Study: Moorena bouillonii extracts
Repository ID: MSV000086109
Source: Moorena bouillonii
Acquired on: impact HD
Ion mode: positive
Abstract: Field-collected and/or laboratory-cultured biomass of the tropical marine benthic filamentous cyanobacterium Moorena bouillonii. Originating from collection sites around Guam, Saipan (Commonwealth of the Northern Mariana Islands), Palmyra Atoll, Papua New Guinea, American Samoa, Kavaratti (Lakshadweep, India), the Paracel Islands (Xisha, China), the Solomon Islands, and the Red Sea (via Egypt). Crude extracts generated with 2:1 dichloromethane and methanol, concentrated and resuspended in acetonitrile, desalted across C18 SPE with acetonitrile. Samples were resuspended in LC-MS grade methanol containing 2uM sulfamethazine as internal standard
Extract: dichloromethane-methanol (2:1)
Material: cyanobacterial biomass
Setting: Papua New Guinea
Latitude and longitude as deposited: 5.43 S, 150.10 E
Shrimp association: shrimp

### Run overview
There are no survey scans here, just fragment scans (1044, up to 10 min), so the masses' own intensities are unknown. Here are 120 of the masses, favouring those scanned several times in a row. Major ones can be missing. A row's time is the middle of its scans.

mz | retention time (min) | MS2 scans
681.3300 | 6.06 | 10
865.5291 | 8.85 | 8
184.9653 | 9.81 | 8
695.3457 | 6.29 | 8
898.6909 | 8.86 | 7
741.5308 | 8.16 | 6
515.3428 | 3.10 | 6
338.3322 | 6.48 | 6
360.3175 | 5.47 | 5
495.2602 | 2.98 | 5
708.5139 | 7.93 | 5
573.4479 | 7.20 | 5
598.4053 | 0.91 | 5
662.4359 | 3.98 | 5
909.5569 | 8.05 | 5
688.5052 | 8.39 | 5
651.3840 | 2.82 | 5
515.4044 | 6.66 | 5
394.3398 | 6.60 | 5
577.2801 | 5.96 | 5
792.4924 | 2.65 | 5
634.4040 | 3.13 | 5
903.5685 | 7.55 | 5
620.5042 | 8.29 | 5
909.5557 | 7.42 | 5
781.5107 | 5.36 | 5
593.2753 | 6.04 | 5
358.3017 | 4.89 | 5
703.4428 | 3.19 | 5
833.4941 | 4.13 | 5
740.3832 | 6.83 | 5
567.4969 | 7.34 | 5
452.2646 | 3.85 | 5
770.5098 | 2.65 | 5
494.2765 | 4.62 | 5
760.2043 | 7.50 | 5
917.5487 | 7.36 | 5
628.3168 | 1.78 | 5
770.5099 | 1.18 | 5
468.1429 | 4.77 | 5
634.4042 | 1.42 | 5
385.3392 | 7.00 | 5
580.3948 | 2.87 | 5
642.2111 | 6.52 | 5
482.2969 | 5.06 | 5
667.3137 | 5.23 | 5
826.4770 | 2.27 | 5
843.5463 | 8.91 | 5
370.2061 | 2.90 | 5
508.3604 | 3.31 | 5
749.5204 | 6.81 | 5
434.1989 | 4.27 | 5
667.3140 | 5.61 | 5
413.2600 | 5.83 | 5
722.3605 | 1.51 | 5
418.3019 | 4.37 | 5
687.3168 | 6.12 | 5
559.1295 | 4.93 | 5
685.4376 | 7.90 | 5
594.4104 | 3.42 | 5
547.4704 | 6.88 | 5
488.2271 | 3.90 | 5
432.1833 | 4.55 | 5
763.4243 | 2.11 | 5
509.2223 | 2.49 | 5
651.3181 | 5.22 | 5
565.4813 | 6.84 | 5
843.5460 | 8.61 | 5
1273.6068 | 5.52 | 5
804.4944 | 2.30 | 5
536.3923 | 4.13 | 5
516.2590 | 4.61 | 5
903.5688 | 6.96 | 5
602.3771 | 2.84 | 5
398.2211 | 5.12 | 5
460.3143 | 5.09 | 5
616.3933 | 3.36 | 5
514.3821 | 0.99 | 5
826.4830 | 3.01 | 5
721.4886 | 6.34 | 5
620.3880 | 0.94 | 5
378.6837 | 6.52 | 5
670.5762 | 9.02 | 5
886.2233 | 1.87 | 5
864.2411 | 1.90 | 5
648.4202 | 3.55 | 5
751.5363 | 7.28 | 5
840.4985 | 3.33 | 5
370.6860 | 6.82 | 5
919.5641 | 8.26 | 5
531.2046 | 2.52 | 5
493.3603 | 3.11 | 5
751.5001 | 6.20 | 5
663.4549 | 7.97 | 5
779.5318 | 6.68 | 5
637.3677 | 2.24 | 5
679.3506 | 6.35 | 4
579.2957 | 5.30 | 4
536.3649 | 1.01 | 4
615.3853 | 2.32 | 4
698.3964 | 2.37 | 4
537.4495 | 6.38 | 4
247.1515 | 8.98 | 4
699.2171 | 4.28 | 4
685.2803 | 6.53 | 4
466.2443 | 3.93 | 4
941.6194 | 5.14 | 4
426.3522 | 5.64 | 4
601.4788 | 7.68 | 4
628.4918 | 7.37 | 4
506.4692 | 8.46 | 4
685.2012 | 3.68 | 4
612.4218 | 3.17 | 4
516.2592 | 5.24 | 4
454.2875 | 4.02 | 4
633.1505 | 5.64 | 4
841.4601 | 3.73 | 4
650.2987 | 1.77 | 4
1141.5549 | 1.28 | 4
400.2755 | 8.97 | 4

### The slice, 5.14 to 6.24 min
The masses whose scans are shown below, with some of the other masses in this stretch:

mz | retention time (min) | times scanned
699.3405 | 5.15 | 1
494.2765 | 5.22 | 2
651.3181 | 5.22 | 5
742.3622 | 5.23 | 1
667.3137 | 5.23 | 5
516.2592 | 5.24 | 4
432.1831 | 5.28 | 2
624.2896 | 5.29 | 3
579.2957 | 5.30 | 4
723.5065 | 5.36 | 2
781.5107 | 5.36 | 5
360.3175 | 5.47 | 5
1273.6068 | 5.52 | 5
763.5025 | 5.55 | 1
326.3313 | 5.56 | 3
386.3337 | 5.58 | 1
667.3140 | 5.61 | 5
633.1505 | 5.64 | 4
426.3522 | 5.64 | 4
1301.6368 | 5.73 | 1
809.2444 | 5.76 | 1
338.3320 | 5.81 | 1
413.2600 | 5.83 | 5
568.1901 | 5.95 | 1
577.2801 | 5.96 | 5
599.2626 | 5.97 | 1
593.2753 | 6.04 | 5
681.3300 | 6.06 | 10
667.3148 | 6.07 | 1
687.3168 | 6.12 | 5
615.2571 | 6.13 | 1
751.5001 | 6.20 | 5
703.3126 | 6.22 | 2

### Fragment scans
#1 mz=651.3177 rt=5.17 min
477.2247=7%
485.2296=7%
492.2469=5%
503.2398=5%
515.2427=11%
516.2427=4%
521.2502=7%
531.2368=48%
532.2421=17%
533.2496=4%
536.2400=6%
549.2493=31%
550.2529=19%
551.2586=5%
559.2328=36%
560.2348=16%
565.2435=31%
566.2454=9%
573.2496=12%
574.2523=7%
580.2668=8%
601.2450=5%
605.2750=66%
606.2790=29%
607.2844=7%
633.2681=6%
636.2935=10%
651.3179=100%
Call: Ion C38H43N4O6+, likely [M+H]+ of C38H42N4O6; structure open. Class: Tetrapyrroles and derivatives.

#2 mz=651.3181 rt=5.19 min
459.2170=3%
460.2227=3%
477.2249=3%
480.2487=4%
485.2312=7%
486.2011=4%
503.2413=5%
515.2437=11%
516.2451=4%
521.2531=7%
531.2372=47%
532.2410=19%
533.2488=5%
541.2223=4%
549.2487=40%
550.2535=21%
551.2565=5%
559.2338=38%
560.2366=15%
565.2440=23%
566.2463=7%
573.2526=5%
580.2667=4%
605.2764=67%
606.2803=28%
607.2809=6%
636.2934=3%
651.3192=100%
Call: Ion C38H43N4O6+, likely [M+H]+ of C38H42N4O6; structure open. Class: Tetrapyrroles and derivatives.

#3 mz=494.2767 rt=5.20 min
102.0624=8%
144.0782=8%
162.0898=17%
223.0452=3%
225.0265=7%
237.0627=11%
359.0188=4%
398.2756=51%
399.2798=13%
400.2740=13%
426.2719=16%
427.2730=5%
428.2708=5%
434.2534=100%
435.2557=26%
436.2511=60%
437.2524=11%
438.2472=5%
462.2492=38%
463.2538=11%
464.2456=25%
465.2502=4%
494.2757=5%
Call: Precursor loses CH4O to 462.2492, C2H4O2 to 434.2534.

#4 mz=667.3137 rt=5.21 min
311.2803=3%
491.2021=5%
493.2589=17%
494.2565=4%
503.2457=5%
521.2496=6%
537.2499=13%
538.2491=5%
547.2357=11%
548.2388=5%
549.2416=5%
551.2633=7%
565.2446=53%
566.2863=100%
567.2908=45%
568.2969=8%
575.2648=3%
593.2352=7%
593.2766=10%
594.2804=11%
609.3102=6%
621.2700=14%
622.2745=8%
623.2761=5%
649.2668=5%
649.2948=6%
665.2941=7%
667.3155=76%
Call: Best ion formula, uncertain: C38H43N4O7+. This scan alone may not settle the call.

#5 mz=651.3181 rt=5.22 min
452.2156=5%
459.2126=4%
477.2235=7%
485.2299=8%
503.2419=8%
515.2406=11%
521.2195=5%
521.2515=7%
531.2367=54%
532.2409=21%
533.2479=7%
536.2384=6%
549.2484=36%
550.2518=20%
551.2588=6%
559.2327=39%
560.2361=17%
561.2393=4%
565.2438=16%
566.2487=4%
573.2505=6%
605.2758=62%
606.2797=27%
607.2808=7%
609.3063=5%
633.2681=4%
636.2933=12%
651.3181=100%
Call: Fragment formulas: 605.2758 C36H37N4O5+, 565.2438 C33H33N4O5+, 549.2484 C33H33N4O4+, 503.2419 C31H35O6+. Ion C38H43N4O6+, likely [M+H]+ of C38H42N4O6; structure open. Class: Tetrapyrroles and derivatives.

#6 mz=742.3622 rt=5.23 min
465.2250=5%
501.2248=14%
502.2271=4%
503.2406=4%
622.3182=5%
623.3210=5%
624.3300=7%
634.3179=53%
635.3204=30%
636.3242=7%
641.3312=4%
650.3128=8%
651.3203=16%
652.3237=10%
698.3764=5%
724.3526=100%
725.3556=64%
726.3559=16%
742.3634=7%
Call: Formula only (level 4): C41H48FN5O7, [M+H]+.

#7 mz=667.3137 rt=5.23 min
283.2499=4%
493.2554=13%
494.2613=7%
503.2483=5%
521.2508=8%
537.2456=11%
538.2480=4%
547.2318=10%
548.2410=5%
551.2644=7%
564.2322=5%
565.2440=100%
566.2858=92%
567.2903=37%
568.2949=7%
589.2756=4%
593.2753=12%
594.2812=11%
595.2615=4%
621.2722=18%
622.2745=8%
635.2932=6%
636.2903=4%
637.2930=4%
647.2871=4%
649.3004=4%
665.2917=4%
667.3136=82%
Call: Best ion formula, uncertain: C38H43N4O7+. This scan alone may not settle the call.

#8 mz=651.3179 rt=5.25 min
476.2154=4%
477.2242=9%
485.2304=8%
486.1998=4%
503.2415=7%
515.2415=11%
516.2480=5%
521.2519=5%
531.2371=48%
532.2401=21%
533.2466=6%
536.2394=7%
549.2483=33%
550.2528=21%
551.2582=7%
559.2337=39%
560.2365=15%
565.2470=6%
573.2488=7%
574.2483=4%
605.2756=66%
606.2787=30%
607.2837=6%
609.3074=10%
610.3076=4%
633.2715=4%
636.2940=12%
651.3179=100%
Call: Ion C38H43N4O6+, likely [M+H]+ of C38H42N4O6; structure open. Class: Tetrapyrroles and derivatives.

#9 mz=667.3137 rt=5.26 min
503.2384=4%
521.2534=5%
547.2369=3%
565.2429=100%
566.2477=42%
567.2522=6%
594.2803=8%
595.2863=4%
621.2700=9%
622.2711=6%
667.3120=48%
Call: Best ion formula, uncertain: C38H43N4O7+. This scan alone may not settle the call.

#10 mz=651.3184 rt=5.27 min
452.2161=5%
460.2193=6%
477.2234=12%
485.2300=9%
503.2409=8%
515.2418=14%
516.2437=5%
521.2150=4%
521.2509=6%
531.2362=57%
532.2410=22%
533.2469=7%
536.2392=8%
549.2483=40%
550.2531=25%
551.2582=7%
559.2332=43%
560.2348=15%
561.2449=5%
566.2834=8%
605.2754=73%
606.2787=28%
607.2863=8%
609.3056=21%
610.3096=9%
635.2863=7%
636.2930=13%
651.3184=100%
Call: Fragment formulas: 605.2754 C36H37N4O5+, 549.2483 C33H33N4O4+. Ion C38H43N4O6+, likely [M+H]+ of C38H42N4O6; structure open. Class: Tetrapyrroles and derivatives.

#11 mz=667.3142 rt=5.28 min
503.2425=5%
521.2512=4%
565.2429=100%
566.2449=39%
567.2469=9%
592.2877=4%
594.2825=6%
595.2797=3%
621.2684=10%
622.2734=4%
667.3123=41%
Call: Best ion formula, uncertain: C38H43N4O7+. This scan alone may not settle the call.

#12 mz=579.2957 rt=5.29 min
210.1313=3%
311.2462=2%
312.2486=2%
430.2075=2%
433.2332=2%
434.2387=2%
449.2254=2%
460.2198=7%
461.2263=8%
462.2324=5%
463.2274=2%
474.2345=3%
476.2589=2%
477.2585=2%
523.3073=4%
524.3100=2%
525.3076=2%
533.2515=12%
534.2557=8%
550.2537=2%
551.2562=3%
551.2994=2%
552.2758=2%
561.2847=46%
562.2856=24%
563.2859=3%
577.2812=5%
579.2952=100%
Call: Precursor loses H2O to 561.2847, C2H6O to 533.2515.

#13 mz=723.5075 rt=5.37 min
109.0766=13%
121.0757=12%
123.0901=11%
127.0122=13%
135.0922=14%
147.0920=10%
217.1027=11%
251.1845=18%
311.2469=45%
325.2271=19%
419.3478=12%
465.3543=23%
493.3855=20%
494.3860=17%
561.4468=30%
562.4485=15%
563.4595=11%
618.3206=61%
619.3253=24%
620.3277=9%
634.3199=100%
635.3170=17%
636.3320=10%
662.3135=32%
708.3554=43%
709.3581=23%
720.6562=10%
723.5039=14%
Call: Fragments with one fitting formula: 147.0920 C9H11N2+, 135.0922 C8H11N2+, 121.0757 C7H9N2+, 109.0766 C6H9N2+.

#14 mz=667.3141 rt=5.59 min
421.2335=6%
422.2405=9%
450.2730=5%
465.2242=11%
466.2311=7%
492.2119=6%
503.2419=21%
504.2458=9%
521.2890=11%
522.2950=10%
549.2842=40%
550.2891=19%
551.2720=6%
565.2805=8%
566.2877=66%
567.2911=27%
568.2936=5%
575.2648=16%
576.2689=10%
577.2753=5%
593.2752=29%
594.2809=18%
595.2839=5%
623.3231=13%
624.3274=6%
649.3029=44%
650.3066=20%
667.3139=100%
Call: Assigned product ions: 649.3029 C38H41N4O6+, 593.2752 C35H37N4O5+. Ion C38H43N4O7+, likely [M+H]+ of C38H42N4O7; structure open.

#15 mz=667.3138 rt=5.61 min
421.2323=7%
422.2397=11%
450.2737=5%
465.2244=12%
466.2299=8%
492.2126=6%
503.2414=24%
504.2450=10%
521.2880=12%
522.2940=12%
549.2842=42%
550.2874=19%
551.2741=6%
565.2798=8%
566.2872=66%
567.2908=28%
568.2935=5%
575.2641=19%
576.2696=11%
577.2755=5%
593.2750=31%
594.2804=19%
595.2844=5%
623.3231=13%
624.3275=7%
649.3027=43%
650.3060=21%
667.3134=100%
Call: Peaks explained: 649.3027 C38H41N4O6+, 623.3231 C37H43N4O5+, 593.2750 C35H37N4O5+, 575.2641 C35H35N4O4+. Ion C38H43N4O7+, likely [M+H]+ of C38H42N4O7; structure open.

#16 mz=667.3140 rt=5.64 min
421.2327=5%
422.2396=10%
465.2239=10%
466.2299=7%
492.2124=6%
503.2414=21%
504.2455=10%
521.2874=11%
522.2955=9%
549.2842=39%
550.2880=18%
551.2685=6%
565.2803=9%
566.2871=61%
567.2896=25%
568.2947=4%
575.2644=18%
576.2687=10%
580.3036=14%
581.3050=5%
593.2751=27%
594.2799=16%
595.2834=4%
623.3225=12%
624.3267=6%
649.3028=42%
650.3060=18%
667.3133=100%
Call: Ion C38H43N4O7+, likely [M+H]+ of C38H42N4O7; structure open.

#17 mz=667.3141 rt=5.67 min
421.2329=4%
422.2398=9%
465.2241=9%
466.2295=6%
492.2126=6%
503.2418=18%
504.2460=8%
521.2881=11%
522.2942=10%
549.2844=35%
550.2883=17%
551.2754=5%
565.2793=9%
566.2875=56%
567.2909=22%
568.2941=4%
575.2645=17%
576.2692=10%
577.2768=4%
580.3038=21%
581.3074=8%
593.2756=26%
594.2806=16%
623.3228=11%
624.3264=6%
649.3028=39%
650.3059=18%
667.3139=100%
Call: Ion C38H43N4O7+, likely [M+H]+ of C38H42N4O7; structure open. Class: Tetrapyrroles and derivatives.
Chance of each structure for C38H42N4O7 [M+H]+: C=Cc1c(C)c2cc3nc(c4c5nc(cc6[nH]c(cc1[nH]2)c(C)c6CC)C(C)=C5C(=O)OC4(O)C(=O)OCC)C(CCC(=O)OCC)C3C (0.44) | COC(=O)CCC1=C(C)C2=NC1=CC1=NC(=Cc3[nH]c(c(=C(C)O)c3C)=CC3=NC(=C2)C(CCC(=O)OC)=C3C)C(C)=C1CCC(=O)OC (0.06) | CCOC(=O)CC(O)=c1c(C)c2[nH]c1=CC1=NC(=CC3=NC(=CC4=NC(=C2)C(C)=C4CCC(=O)OC)C(CCC(=O)OC)=C3C)C(C)=C1C (0.04) | not listed (0.46)

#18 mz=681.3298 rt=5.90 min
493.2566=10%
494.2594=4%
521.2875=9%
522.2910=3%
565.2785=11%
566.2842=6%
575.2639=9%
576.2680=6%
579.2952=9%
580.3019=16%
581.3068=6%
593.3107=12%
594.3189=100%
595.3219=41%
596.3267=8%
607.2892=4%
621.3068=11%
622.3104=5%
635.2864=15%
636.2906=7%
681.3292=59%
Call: Precursor loses C2H6O to 635.2864, C2H4O2 to 621.3068.

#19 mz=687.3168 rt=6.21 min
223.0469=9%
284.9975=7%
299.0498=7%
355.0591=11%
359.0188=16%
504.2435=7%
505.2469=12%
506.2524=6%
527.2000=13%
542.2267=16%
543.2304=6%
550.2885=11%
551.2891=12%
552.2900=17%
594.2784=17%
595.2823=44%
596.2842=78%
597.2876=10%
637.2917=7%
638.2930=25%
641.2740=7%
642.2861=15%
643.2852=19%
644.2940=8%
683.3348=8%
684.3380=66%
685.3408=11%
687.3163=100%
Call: Best ion formula, uncertain: C39H44N4NaO6+. This ion alone may not settle the call.

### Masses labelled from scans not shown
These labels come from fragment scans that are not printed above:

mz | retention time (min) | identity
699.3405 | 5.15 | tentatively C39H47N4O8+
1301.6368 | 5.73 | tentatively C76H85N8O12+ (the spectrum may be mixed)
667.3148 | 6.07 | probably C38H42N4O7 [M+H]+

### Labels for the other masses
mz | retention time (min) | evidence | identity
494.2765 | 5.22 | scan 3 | unknown
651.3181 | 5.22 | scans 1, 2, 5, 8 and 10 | probably C38H42N4O6 [M+H]+
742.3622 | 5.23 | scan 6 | probably C41H48FN5O7 [M+H]+
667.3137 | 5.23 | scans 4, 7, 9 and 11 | tentatively C38H43N4O7+
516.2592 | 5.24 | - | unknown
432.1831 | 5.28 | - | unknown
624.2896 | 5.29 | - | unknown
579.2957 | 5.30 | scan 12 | unknown
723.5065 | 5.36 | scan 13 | unknown
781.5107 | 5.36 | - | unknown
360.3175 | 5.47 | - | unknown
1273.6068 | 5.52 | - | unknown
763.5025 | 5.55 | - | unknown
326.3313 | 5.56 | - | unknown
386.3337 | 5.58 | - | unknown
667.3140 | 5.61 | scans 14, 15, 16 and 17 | probably C38H42N4O7 [M+H]+
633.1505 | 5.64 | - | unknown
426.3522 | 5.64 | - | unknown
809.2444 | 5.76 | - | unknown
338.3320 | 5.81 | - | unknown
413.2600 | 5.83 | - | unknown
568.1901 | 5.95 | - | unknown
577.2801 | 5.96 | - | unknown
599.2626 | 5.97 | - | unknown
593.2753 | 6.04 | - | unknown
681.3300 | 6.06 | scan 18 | unknown
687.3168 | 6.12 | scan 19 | tentatively C39H44N4NaO6+
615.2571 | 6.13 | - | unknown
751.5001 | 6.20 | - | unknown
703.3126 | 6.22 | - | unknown